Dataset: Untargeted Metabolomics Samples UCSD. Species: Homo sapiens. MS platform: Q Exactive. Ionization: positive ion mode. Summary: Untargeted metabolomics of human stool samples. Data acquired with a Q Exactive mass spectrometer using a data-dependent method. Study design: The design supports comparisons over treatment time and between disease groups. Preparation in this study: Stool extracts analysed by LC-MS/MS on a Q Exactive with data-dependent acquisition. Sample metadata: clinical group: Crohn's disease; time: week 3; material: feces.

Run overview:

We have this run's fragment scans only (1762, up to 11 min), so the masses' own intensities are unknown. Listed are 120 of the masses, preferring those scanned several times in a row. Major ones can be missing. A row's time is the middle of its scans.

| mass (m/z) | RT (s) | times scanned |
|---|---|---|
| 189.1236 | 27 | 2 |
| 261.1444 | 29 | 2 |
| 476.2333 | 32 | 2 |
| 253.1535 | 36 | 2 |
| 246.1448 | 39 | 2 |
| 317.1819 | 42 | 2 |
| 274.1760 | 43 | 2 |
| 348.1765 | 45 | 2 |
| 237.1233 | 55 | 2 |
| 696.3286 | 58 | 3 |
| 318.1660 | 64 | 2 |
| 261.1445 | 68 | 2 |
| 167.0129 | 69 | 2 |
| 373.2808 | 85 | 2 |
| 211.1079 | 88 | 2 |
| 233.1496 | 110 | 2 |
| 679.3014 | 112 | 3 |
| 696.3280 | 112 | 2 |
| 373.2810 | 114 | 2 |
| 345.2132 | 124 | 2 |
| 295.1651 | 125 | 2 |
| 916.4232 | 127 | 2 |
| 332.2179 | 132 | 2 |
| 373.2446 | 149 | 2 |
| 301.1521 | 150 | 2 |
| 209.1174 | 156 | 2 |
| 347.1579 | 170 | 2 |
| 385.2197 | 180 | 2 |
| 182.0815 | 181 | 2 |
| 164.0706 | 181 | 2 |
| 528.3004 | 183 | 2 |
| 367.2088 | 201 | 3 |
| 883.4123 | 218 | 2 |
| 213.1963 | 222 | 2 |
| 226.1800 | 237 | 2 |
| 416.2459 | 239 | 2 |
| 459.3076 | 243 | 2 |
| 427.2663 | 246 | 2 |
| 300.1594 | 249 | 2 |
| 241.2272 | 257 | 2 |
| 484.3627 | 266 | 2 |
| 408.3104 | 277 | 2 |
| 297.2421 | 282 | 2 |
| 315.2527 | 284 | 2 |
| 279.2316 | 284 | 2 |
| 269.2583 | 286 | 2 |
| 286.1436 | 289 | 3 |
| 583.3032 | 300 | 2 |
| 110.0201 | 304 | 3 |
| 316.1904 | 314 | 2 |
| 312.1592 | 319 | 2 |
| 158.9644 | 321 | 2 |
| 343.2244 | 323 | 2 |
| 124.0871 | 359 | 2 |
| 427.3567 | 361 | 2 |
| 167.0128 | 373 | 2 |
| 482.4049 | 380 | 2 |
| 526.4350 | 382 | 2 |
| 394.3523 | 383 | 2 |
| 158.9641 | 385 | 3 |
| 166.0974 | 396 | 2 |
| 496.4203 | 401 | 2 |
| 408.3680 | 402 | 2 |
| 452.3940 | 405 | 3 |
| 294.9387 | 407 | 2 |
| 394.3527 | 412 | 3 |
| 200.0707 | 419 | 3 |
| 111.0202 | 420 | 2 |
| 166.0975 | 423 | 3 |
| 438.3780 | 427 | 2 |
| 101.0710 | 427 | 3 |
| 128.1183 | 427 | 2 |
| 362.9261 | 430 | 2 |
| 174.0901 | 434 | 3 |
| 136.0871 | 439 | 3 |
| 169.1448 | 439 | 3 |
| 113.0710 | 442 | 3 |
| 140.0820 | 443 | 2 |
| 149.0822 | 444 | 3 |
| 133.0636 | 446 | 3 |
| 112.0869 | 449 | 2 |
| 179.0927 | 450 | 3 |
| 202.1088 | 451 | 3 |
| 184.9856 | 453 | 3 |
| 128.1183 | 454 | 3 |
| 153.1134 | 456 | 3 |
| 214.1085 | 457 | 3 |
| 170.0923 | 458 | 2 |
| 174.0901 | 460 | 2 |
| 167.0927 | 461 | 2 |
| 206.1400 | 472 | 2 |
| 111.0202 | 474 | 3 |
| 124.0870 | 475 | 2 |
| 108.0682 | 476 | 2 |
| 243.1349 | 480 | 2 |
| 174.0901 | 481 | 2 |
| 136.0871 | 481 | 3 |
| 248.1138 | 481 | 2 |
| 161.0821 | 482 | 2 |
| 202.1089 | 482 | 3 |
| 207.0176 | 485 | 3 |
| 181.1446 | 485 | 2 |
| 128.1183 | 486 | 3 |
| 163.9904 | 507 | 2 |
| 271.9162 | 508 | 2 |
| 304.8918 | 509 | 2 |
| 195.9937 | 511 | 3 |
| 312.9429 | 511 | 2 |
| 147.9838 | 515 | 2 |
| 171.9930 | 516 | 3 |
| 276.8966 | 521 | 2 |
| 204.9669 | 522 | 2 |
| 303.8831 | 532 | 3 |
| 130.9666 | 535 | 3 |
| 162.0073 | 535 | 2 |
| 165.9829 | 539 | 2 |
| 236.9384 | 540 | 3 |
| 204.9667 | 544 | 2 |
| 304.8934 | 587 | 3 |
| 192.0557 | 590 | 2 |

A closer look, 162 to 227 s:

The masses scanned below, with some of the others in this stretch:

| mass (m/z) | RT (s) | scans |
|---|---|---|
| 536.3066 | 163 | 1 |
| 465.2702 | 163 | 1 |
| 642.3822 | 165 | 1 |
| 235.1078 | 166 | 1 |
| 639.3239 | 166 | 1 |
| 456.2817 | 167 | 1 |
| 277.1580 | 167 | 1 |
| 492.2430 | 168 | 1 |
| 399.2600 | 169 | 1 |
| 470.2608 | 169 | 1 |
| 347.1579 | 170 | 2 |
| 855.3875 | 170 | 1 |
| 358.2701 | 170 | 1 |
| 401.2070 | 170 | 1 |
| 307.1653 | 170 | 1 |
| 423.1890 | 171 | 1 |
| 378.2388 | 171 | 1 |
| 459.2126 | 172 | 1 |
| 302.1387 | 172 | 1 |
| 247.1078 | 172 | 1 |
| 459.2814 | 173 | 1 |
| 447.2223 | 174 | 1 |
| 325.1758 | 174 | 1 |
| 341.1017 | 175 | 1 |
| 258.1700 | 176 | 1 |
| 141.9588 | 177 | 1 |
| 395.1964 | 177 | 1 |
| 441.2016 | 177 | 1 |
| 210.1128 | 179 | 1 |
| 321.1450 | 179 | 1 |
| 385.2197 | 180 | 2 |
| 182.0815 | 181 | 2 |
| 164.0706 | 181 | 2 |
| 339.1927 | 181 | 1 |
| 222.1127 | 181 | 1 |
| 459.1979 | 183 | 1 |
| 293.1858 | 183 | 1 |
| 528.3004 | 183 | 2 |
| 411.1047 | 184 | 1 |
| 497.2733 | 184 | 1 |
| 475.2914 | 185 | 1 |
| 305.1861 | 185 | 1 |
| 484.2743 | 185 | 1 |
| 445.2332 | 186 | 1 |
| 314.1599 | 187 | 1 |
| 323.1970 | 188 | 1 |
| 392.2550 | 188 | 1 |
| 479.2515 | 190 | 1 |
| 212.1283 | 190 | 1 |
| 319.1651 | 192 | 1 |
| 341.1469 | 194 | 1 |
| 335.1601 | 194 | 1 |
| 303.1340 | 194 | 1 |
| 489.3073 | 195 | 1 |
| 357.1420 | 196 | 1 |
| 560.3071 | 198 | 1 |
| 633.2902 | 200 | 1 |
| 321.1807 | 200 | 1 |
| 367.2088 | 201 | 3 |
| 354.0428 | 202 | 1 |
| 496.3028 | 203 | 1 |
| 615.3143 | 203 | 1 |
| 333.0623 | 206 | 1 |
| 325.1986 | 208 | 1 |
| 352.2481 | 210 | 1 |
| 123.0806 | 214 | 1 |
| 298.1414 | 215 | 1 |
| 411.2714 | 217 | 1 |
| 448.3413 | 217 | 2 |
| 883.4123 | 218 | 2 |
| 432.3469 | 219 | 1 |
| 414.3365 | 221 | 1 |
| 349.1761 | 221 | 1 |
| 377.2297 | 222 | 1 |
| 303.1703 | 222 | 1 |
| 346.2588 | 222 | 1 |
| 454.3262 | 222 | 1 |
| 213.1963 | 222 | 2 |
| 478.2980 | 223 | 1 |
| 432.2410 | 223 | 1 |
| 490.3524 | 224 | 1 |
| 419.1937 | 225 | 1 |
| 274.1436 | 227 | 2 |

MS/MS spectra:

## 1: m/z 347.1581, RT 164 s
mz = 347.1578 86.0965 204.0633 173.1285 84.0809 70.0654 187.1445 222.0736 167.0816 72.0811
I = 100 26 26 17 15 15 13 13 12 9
Ion formula C16H24N2NaO5+; adduct and structure open. Another ion of the same compound would help confirm this. (p = 0.90).
Peak assignments:
- m/z 70.0654 C4H8N+
- m/z 72.0811 C4H10N+
- m/z 84.0809 C5H10N+
- m/z 86.0965 C5H12N+
- m/z 167.0816 C8H11N2O2+
- m/z 173.1285 C8H17N2O2+
- m/z 187.1445 C9H19N2O2+
- m/z 204.0633 C9H11NNaO3+
- m/z 222.0736 C9H13NNaO4+
- m/z 347.1578 C16H24N2NaO5+ (precursor)

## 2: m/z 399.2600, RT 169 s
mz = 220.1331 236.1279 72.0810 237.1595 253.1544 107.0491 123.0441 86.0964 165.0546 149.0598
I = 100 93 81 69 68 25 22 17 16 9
Likely formula C19H34N4O5 ([M+H]+, ion C19H35N4O5+). (p = 0.91). Class: Polypeptides. A better scan would help confirm this.
Structure candidates for C19H34N4O5 [M+H]+, most likely first:
- CCC(C)C(NC(=O)CN)C(=O)NC(C(=O)N1CCCC1C(=O)O)C(C)CC (in silico), p=6%
- CCC(C)C(NC(=O)CN)C(=O)NC(CC(C)C)C(=O)N1CCCC1C(=O)O (in silico), p=6%
- not listed, p=88%
Peak assignments:
- m/z 72.0810 C4H10N+
- m/z 86.0964 C5H12N+
- m/z 107.0491 C7H7O+
- m/z 123.0441 C7H7O2+
- m/z 149.0598 C9H9O2+
- m/z 165.0546 C9H9O3+
- m/z 220.1331 C13H18NO2+
- m/z 236.1279 C13H18NO3+
- m/z 237.1595 C13H21N2O2+
- m/z 253.1544 C13H21N2O3+

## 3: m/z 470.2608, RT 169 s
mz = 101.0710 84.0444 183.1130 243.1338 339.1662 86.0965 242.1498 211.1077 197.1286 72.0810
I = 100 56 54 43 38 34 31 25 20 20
Likely formula C21H35N5O7 ([M+H]+, ion C21H36N5O7+). (p = 0.96). Class: Polypeptides.
Peak assignments:
- m/z 72.0810 C4H10N+
- m/z 84.0444 C4H6NO+
- m/z 86.0965 C5H12N+
- m/z 101.0710 C4H9N2O+
- m/z 183.1130 C9H15N2O2+
- m/z 197.1286 C10H17N2O2+
- m/z 211.1077 C10H15N2O3+
- m/z 242.1498 C11H20N3O3+
- m/z 243.1338 C11H19N2O4+
- m/z 339.1662 C15H23N4O5+

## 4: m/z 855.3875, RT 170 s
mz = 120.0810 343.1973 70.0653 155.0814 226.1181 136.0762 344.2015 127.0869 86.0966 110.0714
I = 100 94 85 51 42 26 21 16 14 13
Low-mass fragments fit 155.0814 C7H11N2O2+, 136.0762 C8H10NO+, 127.0869 C6H11N2O+, 120.0810 C8H10N+, 110.0714 C5H8N3+, 86.0966 C5H12N+, 70.0653 C4H8N+. Often a marker: 136.0762 (tyrosine immonium), 120.0810 (phenylalanine immonium), 70.0653 (proline immonium); isomers are possible. Formula: undetermined. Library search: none.

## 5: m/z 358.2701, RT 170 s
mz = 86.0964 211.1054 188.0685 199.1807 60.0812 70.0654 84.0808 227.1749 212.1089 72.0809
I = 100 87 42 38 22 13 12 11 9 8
Likely formula C18H35N3O4 ([M+H]+, ion C18H36N3O4+). (p = 0.95).
Peak assignments:
- m/z 60.0812 C3H10N+
- m/z 70.0654 C4H8N+
- m/z 72.0809 C4H10N+
- m/z 84.0808 C5H10N+
- m/z 86.0964 C5H12N+
- m/z 199.1807 C11H23N2O+
- m/z 227.1749 C12H23N2O2+

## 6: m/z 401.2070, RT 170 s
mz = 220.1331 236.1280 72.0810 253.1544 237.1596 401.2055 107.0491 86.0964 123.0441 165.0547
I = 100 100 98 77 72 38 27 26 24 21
Likely formula C22H28N2O5 ([M+H]+, ion C22H29N2O5+). (p = 0.97).
Structure candidates for C22H28N2O5 [M+H]+, most likely first:
- O=C(CCc1ccc(O)cc1)NCCCCNC(=O)CCc1ccc(O)c(O)c1 (in silico), p=21%
- not listed, p=79%
Peak assignments:
- m/z 72.0810 C4H10N+
- m/z 86.0964 C5H12N+
- m/z 107.0491 C7H7O+
- m/z 123.0441 C7H7O2+
- m/z 165.0547 C9H9O3+
- m/z 220.1331 C13H18NO2+
- m/z 236.1280 C13H18NO3+
- m/z 237.1596 C13H21N2O2+
- m/z 253.1544 C13H21N2O3+
- m/z 401.2055 C22H29N2O5+ (precursor)

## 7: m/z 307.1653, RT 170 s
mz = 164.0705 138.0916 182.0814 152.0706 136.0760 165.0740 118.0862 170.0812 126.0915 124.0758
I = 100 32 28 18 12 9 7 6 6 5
Ion formula C16H23N2O4+; adduct and structure open. (p = 0.99).
Peak assignments:
- m/z 118.0862 C5H12NO2+
- m/z 124.0758 C7H10NO+
- m/z 126.0915 C7H12NO+
- m/z 136.0760 C8H10NO+
- m/z 138.0916 C8H12NO+
- m/z 152.0706 C8H10NO2+
- m/z 164.0705 C9H10NO2+
- m/z 170.0812 C8H12NO3+
- m/z 182.0814 C9H12NO3+

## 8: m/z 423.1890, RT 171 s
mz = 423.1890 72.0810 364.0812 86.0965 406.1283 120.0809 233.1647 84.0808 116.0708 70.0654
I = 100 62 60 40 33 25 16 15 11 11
Comes out with scan 6, and together they fit one molecule, C22H28N2O5, as [M+H]+ there and [M+Na]+ here. That would make the ion C22H28N2NaO5+.
Peak assignments:
- m/z 70.0654 C4H8N+
- m/z 72.0810 C4H10N+
- m/z 84.0808 C5H10N+
- m/z 86.0965 C5H12N+
- m/z 116.0708 C5H10NO2+
- m/z 120.0809 C8H10N+
- m/z 233.1647 C14H21N2O+
- m/z 423.1890 C22H28N2NaO5+ (precursor)

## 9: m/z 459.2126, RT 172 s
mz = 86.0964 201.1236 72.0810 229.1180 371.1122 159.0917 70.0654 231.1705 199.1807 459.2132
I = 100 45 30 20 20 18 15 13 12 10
Best ion formula, uncertain: C24H31N2O7+. (p = 0.79).
Peak assignments:
- m/z 70.0654 C4H8N+
- m/z 72.0810 C4H10N+
- m/z 86.0964 C5H12N+
- m/z 159.0917 C10H11N2+
- m/z 199.1807 C11H23N2O+
- m/z 201.1236 C9H17N2O3+
- m/z 229.1180 C10H17N2O4+
- m/z 231.1705 C11H23N2O3+
- m/z 371.1122 C20H19O7+ (C4H12N2 lost)
- m/z 459.2132 C24H31N2O7+ (precursor)

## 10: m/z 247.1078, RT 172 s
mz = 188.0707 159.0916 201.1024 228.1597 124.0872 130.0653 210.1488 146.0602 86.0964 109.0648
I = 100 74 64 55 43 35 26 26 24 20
[M+CH3CN+H]+ of C11H11NO3; best candidate, uncertain: Indolelactic acid, O=C(O)C(O)Cc1c[nH]c2ccccc12. Another ion of the same compound would help confirm this. (p = 0.53).
Peak assignments:
- m/z 109.0648 C7H9O+
- m/z 130.0653 C9H8N+
- m/z 146.0602 C9H8NO+
- m/z 159.0916 C10H11N2+ (C3H4O3 lost)
- m/z 188.0707 C11H10NO2+ (C2H5NO lost)
- m/z 201.1024 C12H13N2O+ (CH2O2 lost)

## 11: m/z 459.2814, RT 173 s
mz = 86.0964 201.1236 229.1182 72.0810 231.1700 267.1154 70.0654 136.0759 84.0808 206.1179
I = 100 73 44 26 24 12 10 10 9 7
Likely formula C21H38N4O7 ([M+H]+, ion C21H39N4O7+). (p = 0.95).
Structure candidates for C21H38N4O7 [M+H]+, most likely first:
- CC(C)CC(NC(=O)C(NC(=O)C(N)CCC(=O)O)C(C)C)C(=O)NC(C(=O)O)C(C)C (in silico), p=16%
- not listed, p=84%
Peak assignments:
- m/z 70.0654 C4H8N+
- m/z 72.0810 C4H10N+
- m/z 84.0808 C5H10N+
- m/z 86.0964 C5H12N+
- m/z 136.0759 C8H10NO+
- m/z 201.1236 C9H17N2O3+
- m/z 206.1179 C12H16NO2+
- m/z 229.1182 C10H17N2O4+
- m/z 231.1700 C11H23N2O3+

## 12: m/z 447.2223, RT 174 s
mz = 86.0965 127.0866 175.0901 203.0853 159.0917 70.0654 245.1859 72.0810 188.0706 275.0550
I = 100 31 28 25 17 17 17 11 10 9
Likely formula C22H30N4O6 ([M+H]+, ion C22H31N4O6+). A better scan would help confirm this. (p = 0.76).
Peak assignments:
- m/z 70.0654 C4H8N+
- m/z 72.0810 C4H10N+
- m/z 86.0965 C5H12N+
- m/z 127.0866 C6H11N2O+
- m/z 159.0917 C10H11N2+
- m/z 188.0706 C11H10NO2+
- m/z 203.0853 C16H11+
- m/z 245.1859 C12H25N2O3+
- m/z 275.0550 C14H11O6+

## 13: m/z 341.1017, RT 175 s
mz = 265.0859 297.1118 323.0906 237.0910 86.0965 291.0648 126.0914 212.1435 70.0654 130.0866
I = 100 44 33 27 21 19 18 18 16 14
Precursor loses H2O to 323.0906, CO2 to 297.1118. Low-mass fragments fit 130.0866 C6H12NO2+, 126.0914 C7H12NO+, 86.0965 C5H12N+, 70.0654 C4H8N+. Often a marker: 86.0965 (leucine or isoleucine immonium), 70.0654 (proline immonium); isomers are possible. Formula: undetermined. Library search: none.

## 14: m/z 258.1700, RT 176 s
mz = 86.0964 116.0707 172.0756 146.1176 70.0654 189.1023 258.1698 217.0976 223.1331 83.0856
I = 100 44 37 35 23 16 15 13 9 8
Likely formula C13H23NO4 ([M+H]+, ion C13H24NO4+). (p = 0.82).
Peak assignments:
- m/z 70.0654 C4H8N+
- m/z 83.0856 C6H11+
- m/z 86.0964 C5H12N+
- m/z 116.0707 C5H10NO2+
- m/z 146.1176 C7H16NO2+
- m/z 223.1331 C13H19O3+ (H2O + NH3 lost)
- m/z 258.1698 C13H24NO4+ (precursor)

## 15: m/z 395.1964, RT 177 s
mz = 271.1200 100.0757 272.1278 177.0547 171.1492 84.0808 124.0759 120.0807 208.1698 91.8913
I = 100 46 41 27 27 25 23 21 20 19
Likely formula C23H26N2O4 ([M+H]+, ion C23H27N2O4+). (p = 0.78).
Peak assignments:
- m/z 84.0808 C5H10N+
- m/z 100.0757 C5H10NO+
- m/z 120.0807 C8H10N+
- m/z 124.0759 C7H10NO+
- m/z 171.1492 C9H19N2O+
- m/z 177.0547 C10H9O3+
- m/z 208.1698 C13H22NO+
- m/z 271.1200 C16H17NO3+•
- m/z 272.1278 C16H18NO3+

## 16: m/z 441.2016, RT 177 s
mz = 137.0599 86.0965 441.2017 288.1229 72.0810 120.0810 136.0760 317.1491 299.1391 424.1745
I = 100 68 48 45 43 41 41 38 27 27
Ion formula C24H29N2O6+; adduct and structure open. (p = 0.92).
Peak assignments:
- m/z 72.0810 C4H10N+
- m/z 86.0965 C5H12N+
- m/z 120.0810 C8H10N+
- m/z 136.0760 C8H10NO+
- m/z 137.0599 C8H9O2+
- m/z 288.1229 C16H18NO4+
- m/z 299.1391 C17H19N2O3+
- m/z 317.1491 C17H21N2O4+
- m/z 424.1745 C24H26NO6+ (NH3 lost)
- m/z 441.2017 C24H29N2O6+ (precursor)

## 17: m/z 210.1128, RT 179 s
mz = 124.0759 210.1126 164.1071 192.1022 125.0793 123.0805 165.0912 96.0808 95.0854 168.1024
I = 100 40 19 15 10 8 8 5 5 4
Likely formula C11H15NO3 ([M+H]+, ion C11H16NO3+). (p = 0.78).
Peak assignments:
- m/z 95.0854 C7H11+
- m/z 96.0808 C6H10N+
- m/z 123.0805 C8H11O+ (C3H5NO2 lost)
- m/z 124.0759 C7H10NO+ (C4H6O2 lost)
- m/z 164.1071 C10H14NO+ (CH2O2 lost)
- m/z 165.0912 C10H13O2+ (CH3NO lost)
- m/z 168.1024 C9H14NO2+ (C2H2O lost)
- m/z 192.1022 C11H14NO2+ (H2O lost)
- m/z 210.1126 C11H16NO3+ (precursor)

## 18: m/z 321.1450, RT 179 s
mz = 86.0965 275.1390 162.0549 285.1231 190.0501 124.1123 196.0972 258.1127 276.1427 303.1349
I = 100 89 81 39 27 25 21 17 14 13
Likely formula C16H20N2O5 ([M+H]+, ion C16H21N2O5+). (p = 0.82).
Peak assignments:
- m/z 86.0965 C5H12N+
- m/z 124.1123 C8H14N+
- m/z 162.0549 C9H8NO2+
- m/z 190.0501 C10H8NO3+
- m/z 196.0972 C10H14NO3+
- m/z 258.1127 C15H16NO3+ (CH5NO2 lost)
- m/z 275.1390 C15H19N2O3+ (CH2O2 lost)
- m/z 285.1231 C16H17N2O3+ (2 H2O lost)
- m/z 303.1349 C16H19N2O4+ (H2O lost)

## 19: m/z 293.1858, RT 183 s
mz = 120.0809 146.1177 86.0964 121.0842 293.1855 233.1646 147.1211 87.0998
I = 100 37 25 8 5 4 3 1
Likely formula C16H24N2O3 ([M+H]+, ion C16H25N2O3+). (p = 0.99).
Structure candidates for C16H24N2O3 [M+H]+, most likely first:
- COC(=O)C(CC(C)C)NC(=O)C(N)Cc1ccccc1, p=46%
- COC(=O)C(Cc1ccccc1)NC(=O)C(N)CC(C)C, p=7%
- CCC(C)C(NC(=O)C(N)Cc1ccccc1)C(=O)OC (in silico), p=3%
- not listed, p=44%
Peak assignments:
- m/z 86.0964 C5H12N+
- m/z 120.0809 C8H10N+
- m/z 146.1177 C7H16NO2+
- m/z 293.1855 C16H25N2O3+ (precursor)

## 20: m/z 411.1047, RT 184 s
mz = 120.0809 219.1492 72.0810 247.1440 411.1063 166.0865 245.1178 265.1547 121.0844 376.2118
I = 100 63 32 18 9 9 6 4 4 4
Low-mass fragments fit 120.0809 C8H10N+, 72.0810 C4H10N+. Often a marker: 120.0809 (phenylalanine immonium); isomers are possible. Tentative formulas, best first: C18H23N2O5S2+, score 0.20. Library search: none.

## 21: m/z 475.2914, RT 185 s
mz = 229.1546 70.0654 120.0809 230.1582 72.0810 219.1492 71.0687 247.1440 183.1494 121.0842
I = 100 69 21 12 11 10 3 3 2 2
Ion formula C25H39N4O5+; adduct and structure open. (p = 1.00).
Peak assignments:
- m/z 70.0654 C4H8N+
- m/z 72.0810 C4H10N+
- m/z 120.0809 C8H10N+
- m/z 219.1492 C13H19N2O+
- m/z 229.1546 C11H21N2O3+

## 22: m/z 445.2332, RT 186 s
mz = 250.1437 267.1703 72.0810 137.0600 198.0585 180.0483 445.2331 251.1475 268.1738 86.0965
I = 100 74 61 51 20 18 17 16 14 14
[M+H]+ of C24H32N2O6; best candidate, uncertain: JBIR-94, COc1cc(CCC(=O)NCCCCNC(=O)CCc2ccc(O)c(OC)c2)ccc1O. (p = 0.67).
Structure candidates for C24H32N2O6 [M+H]+, most likely first:
- JBIR-94, COc1cc(CCC(=O)NCCCCNC(=O)CCc2ccc(O)c(OC)c2)ccc1O, p=67%
- not listed, p=33%
Peak assignments:
- m/z 72.0810 C4H10N+
- m/z 86.0965 C5H12N+
- m/z 137.0600 C8H9O2+
- m/z 250.1437 C14H20NO3+
- m/z 267.1703 C14H23N2O3+
- m/z 445.2331 C24H33N2O6+ (precursor)

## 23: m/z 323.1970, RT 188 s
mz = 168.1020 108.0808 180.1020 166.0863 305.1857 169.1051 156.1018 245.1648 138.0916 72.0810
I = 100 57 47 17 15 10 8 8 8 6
Best ion formula, uncertain: C17H27N2O4+. (p = 0.64).
Peak assignments:
- m/z 72.0810 C4H10N+
- m/z 108.0808 C7H10N+
- m/z 138.0916 C8H12NO+
- m/z 156.1018 C8H14NO2+
- m/z 166.0863 C9H12NO2+
- m/z 168.1020 C9H14NO2+
- m/z 180.1020 C10H14NO2+
- m/z 245.1648 C15H21N2O+ (C2H6O3 lost)
- m/z 305.1857 C17H25N2O3+ (H2O lost)

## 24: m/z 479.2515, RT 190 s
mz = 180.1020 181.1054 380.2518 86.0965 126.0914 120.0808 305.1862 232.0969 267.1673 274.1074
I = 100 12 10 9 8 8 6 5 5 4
Low-mass fragments fit 126.0914 C7H12NO+, 120.0808 C8H10N+, 86.0965 C5H12N+. Formula: undetermined. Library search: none.

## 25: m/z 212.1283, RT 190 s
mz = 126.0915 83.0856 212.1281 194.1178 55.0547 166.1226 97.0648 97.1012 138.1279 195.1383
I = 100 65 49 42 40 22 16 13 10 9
Ion formula C11H18NO3+; adduct and structure open. (p = 1.00).
Peak assignments:
- m/z 55.0547 C4H7+
- m/z 83.0856 C6H11+
- m/z 97.0648 C6H9O+
- m/z 97.1012 C7H13+
- m/z 126.0915 C7H12NO+ (C4H6O2 lost)
- m/z 138.1279 C9H16N+ (C2H2O3 lost)
- m/z 166.1226 C10H16NO+ (CH2O2 lost)
- m/z 194.1178 C11H16NO2+ (H2O lost)
- m/z 212.1281 C11H18NO3+ (precursor)

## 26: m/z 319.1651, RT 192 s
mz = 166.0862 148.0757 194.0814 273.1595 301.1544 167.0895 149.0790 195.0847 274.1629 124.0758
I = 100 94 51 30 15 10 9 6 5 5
Likely formula C17H22N2O4 ([M+H]+, ion C17H23N2O4+). (p = 0.96).
Peak assignments:
- m/z 124.0758 C7H10NO+
- m/z 148.0757 C9H10NO+
- m/z 166.0862 C9H12NO2+
- m/z 194.0814 C10H12NO3+
- m/z 273.1595 C16H21N2O2+ (CH2O2 lost)
- m/z 301.1544 C17H21N2O3+ (H2O lost)

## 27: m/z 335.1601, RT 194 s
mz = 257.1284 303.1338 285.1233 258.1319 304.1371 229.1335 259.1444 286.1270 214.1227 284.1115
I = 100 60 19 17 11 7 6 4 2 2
Likely formula C17H22N2O5 ([M+H]+, ion C17H23N2O5+). (p = 0.99).
Peak assignments:
- m/z 229.1335 C14H17N2O+
- m/z 257.1284 C15H17N2O2+ (C2H6O3 lost)
- m/z 259.1444 C15H19N2O2+ (C2H4O3 lost)
- m/z 285.1233 C16H17N2O3+
- m/z 303.1338 C16H19N2O4+ (CH4O lost)

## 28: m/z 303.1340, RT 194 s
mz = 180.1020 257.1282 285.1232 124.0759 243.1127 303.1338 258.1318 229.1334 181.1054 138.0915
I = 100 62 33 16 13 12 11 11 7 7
Ion formula C16H19N2O4+; adduct and structure open. (p = 0.99).
Peak assignments:
- m/z 124.0759 C7H10NO+
- m/z 138.0915 C8H12NO+
- m/z 180.1020 C10H14NO2+
- m/z 229.1334 C14H17N2O+ (C2H2O3 lost)
- m/z 243.1127 C14H15N2O2+ (C2H4O2 lost)
- m/z 257.1282 C15H17N2O2+ (CH2O2 lost)
- m/z 285.1232 C16H17N2O3+ (H2O lost)
- m/z 303.1338 C16H19N2O4+ (precursor)

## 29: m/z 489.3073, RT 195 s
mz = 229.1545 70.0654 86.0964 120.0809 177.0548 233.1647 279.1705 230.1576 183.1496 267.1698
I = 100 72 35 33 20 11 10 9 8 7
Likely formula C26H40N4O5 ([M+H]+, ion C26H41N4O5+). (p = 0.87).
Peak assignments:
- m/z 70.0654 C4H8N+
- m/z 86.0964 C5H12N+
- m/z 120.0809 C8H10N+
- m/z 177.0548 C10H9O3+
- m/z 183.1496 C10H19N2O+
- m/z 229.1545 C11H21N2O3+
- m/z 233.1647 C14H21N2O+
- m/z 267.1698 C14H23N2O3+
- m/z 279.1705 C15H23N2O3+

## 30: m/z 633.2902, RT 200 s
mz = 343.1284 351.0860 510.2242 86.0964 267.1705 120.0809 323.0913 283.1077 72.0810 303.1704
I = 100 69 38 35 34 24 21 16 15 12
Low-mass fragments fit 120.0809 C8H10N+, 86.0964 C5H12N+, 72.0810 C4H10N+. Often a marker: 120.0809 (phenylalanine immonium), 86.0964 (leucine or isoleucine immonium); isomers are possible. Formula: undetermined. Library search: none.

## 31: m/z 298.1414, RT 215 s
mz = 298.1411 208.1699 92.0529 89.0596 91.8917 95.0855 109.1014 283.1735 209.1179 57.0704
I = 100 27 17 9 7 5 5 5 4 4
Ion formula C16H21NNaO3+; adduct and structure open. Another ion of the same compound would help confirm this.

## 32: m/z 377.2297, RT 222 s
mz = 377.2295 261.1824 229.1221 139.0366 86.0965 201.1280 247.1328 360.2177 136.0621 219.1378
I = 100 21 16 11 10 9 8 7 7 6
Tentative formulas, best first: C18H29N6O3+, score 0.70. The first would be C18H28N6O3 as [M+H]+. Assuming C18H29N6O3+: assigned ions: 261.1824 C13H21N6+, 219.1378 C14H19O2+, 201.1280 C14H17O+, 136.0621 C5H6N5+, 86.0965 C5H12N+. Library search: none.

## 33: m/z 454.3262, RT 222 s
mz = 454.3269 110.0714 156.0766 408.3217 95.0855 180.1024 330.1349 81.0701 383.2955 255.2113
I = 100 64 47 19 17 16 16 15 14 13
Precursor loses CH2O2 to 408.3217. Low-mass fragments fit 156.0766 C6H10N3O2+, 110.0714 C5H8N3+, 95.0855 C7H11+, 81.0701 C6H9+. Often a marker: 110.0714 (histidine immonium); isomers are possible. Tentative formulas, best first: C24H44N3O5+, score 0.24. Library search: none. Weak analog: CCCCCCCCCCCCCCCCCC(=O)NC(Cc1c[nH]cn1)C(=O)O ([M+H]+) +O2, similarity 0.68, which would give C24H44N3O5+.

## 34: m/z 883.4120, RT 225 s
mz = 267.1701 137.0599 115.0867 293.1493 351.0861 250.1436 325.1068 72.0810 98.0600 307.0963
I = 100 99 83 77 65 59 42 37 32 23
Low-mass fragments fit 137.0599 C8H9O2+, 115.0867 C5H11N2O+, 98.0600 C5H8NO+, 72.0810 C4H10N+. Formula: undetermined. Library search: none.

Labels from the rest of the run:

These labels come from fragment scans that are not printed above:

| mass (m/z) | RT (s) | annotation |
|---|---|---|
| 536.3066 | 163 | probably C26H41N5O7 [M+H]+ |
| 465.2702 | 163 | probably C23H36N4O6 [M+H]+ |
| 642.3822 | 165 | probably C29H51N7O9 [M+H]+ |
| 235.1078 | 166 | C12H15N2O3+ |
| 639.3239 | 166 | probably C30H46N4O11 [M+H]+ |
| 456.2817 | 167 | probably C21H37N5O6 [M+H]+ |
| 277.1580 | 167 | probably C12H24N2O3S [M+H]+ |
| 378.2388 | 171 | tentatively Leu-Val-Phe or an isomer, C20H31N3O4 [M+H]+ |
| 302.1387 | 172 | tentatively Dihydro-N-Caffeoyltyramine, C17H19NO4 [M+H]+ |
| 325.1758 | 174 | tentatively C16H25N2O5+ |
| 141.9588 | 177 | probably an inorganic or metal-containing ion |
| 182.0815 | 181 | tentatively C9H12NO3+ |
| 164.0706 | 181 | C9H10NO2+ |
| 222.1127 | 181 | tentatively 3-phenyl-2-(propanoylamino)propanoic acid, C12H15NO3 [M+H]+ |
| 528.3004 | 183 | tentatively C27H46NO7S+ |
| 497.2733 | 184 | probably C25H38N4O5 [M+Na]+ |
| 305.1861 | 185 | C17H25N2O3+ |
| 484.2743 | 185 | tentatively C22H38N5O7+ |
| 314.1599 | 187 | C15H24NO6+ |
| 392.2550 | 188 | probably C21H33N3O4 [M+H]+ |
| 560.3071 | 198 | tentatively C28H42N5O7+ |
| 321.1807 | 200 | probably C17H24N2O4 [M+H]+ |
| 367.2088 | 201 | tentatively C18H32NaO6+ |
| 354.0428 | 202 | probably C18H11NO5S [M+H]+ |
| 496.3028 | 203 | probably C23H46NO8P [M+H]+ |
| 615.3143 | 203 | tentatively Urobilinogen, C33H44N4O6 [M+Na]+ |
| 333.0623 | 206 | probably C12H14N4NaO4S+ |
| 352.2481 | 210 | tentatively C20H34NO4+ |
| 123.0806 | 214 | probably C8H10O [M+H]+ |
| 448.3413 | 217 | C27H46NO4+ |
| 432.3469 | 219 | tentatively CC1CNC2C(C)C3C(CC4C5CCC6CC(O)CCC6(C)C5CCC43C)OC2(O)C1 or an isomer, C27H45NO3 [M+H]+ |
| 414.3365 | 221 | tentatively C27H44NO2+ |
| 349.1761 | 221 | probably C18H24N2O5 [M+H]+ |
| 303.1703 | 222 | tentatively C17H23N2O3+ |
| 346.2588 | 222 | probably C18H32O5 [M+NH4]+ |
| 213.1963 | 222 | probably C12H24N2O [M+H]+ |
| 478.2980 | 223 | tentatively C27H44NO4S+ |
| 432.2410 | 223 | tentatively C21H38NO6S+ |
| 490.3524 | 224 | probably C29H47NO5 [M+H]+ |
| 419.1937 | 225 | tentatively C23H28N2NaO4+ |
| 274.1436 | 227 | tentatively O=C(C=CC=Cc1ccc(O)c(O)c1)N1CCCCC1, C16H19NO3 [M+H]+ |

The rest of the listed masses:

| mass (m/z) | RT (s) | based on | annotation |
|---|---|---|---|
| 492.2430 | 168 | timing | probably [M+Na]+ of the molecule that gives 470.2608 (C21H35N5O7) |
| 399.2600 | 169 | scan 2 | probably C19H34N4O5 [M+H]+ |
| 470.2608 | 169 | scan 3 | probably C21H35N5O7 [M+H]+ |
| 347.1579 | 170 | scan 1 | probably C16H24N2NaO5+ |
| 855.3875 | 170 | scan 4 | not assigned |
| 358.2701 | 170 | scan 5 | probably C18H35N3O4 [M+H]+ |
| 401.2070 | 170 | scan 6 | probably C22H28N2O5 [M+H]+ |
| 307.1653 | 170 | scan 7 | C16H23N2O4+ |
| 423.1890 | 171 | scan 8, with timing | probably [M+Na]+ of the molecule that gives 401.2070 (C22H28N2O5) |
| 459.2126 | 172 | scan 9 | tentatively C24H31N2O7+ |
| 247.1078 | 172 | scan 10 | tentatively Indolelactic acid, C11H11NO3 [M+CH3CN+H]+ |
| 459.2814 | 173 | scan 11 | probably C21H38N4O7 [M+H]+ |
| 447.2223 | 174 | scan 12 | probably C22H30N4O6 [M+H]+ |
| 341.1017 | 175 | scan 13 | not assigned |
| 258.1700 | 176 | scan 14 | probably C13H23NO4 [M+H]+ |
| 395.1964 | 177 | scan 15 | probably C23H26N2O4 [M+H]+ |
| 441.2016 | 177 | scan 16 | C24H29N2O6+ |
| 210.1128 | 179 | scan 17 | probably C11H15NO3 [M+H]+ |
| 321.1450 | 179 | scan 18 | probably C16H20N2O5 [M+H]+ |
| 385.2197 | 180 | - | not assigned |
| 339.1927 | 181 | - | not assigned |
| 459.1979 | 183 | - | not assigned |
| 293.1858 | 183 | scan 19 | probably C16H24N2O3 [M+H]+ |
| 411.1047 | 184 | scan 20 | not assigned |
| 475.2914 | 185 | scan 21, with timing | probably [M+H]+ of the molecule that gives 497.2733 (C25H38N4O5) |
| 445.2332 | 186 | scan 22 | tentatively JBIR-94, C24H32N2O6 [M+H]+ |
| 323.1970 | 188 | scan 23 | tentatively C17H27N2O4+ |
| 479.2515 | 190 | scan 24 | not assigned |
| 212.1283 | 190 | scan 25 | C11H18NO3+ |
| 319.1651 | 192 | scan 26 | probably C17H22N2O4 [M+H]+ |
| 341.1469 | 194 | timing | probably [M+Na]+ of the molecule that gives 319.1651 (C17H22N2O4) |
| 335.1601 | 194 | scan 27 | probably C17H22N2O5 [M+H]+ |
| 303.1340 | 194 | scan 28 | C16H19N2O4+ |
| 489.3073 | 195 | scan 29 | probably C26H40N4O5 [M+H]+ |
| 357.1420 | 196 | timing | probably [M+Na]+ of the molecule that gives 335.1601 (C17H22N2O5) |
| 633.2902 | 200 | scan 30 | not assigned |
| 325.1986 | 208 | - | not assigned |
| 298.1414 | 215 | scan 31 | probably C16H21NNaO3+ |
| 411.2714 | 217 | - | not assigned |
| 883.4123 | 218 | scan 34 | not assigned |
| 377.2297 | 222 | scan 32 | not assigned |
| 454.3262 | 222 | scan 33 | not assigned |

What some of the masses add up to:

- At 169 s, 2 masses probably come from one molecule, C21H35N5O7: 470.2608 [M+H]+ and 492.2430 [M+Na]+.
- At 170 s, 2 masses probably come from one molecule, C22H28N2O5: 401.2070 [M+H]+ and 423.1890 [M+Na]+.
- At 184 s, 2 masses probably come from one molecule, C25H38N4O5: 497.2733 [M+Na]+ and 475.2914 [M+H]+.
- At 192 s, 2 masses probably come from one molecule, C17H22N2O4: 319.1651 [M+H]+ and 341.1469 [M+Na]+.
- At 194 s, 2 masses probably come from one molecule, C17H22N2O5: 335.1601 [M+H]+ and 357.1420 [M+Na]+.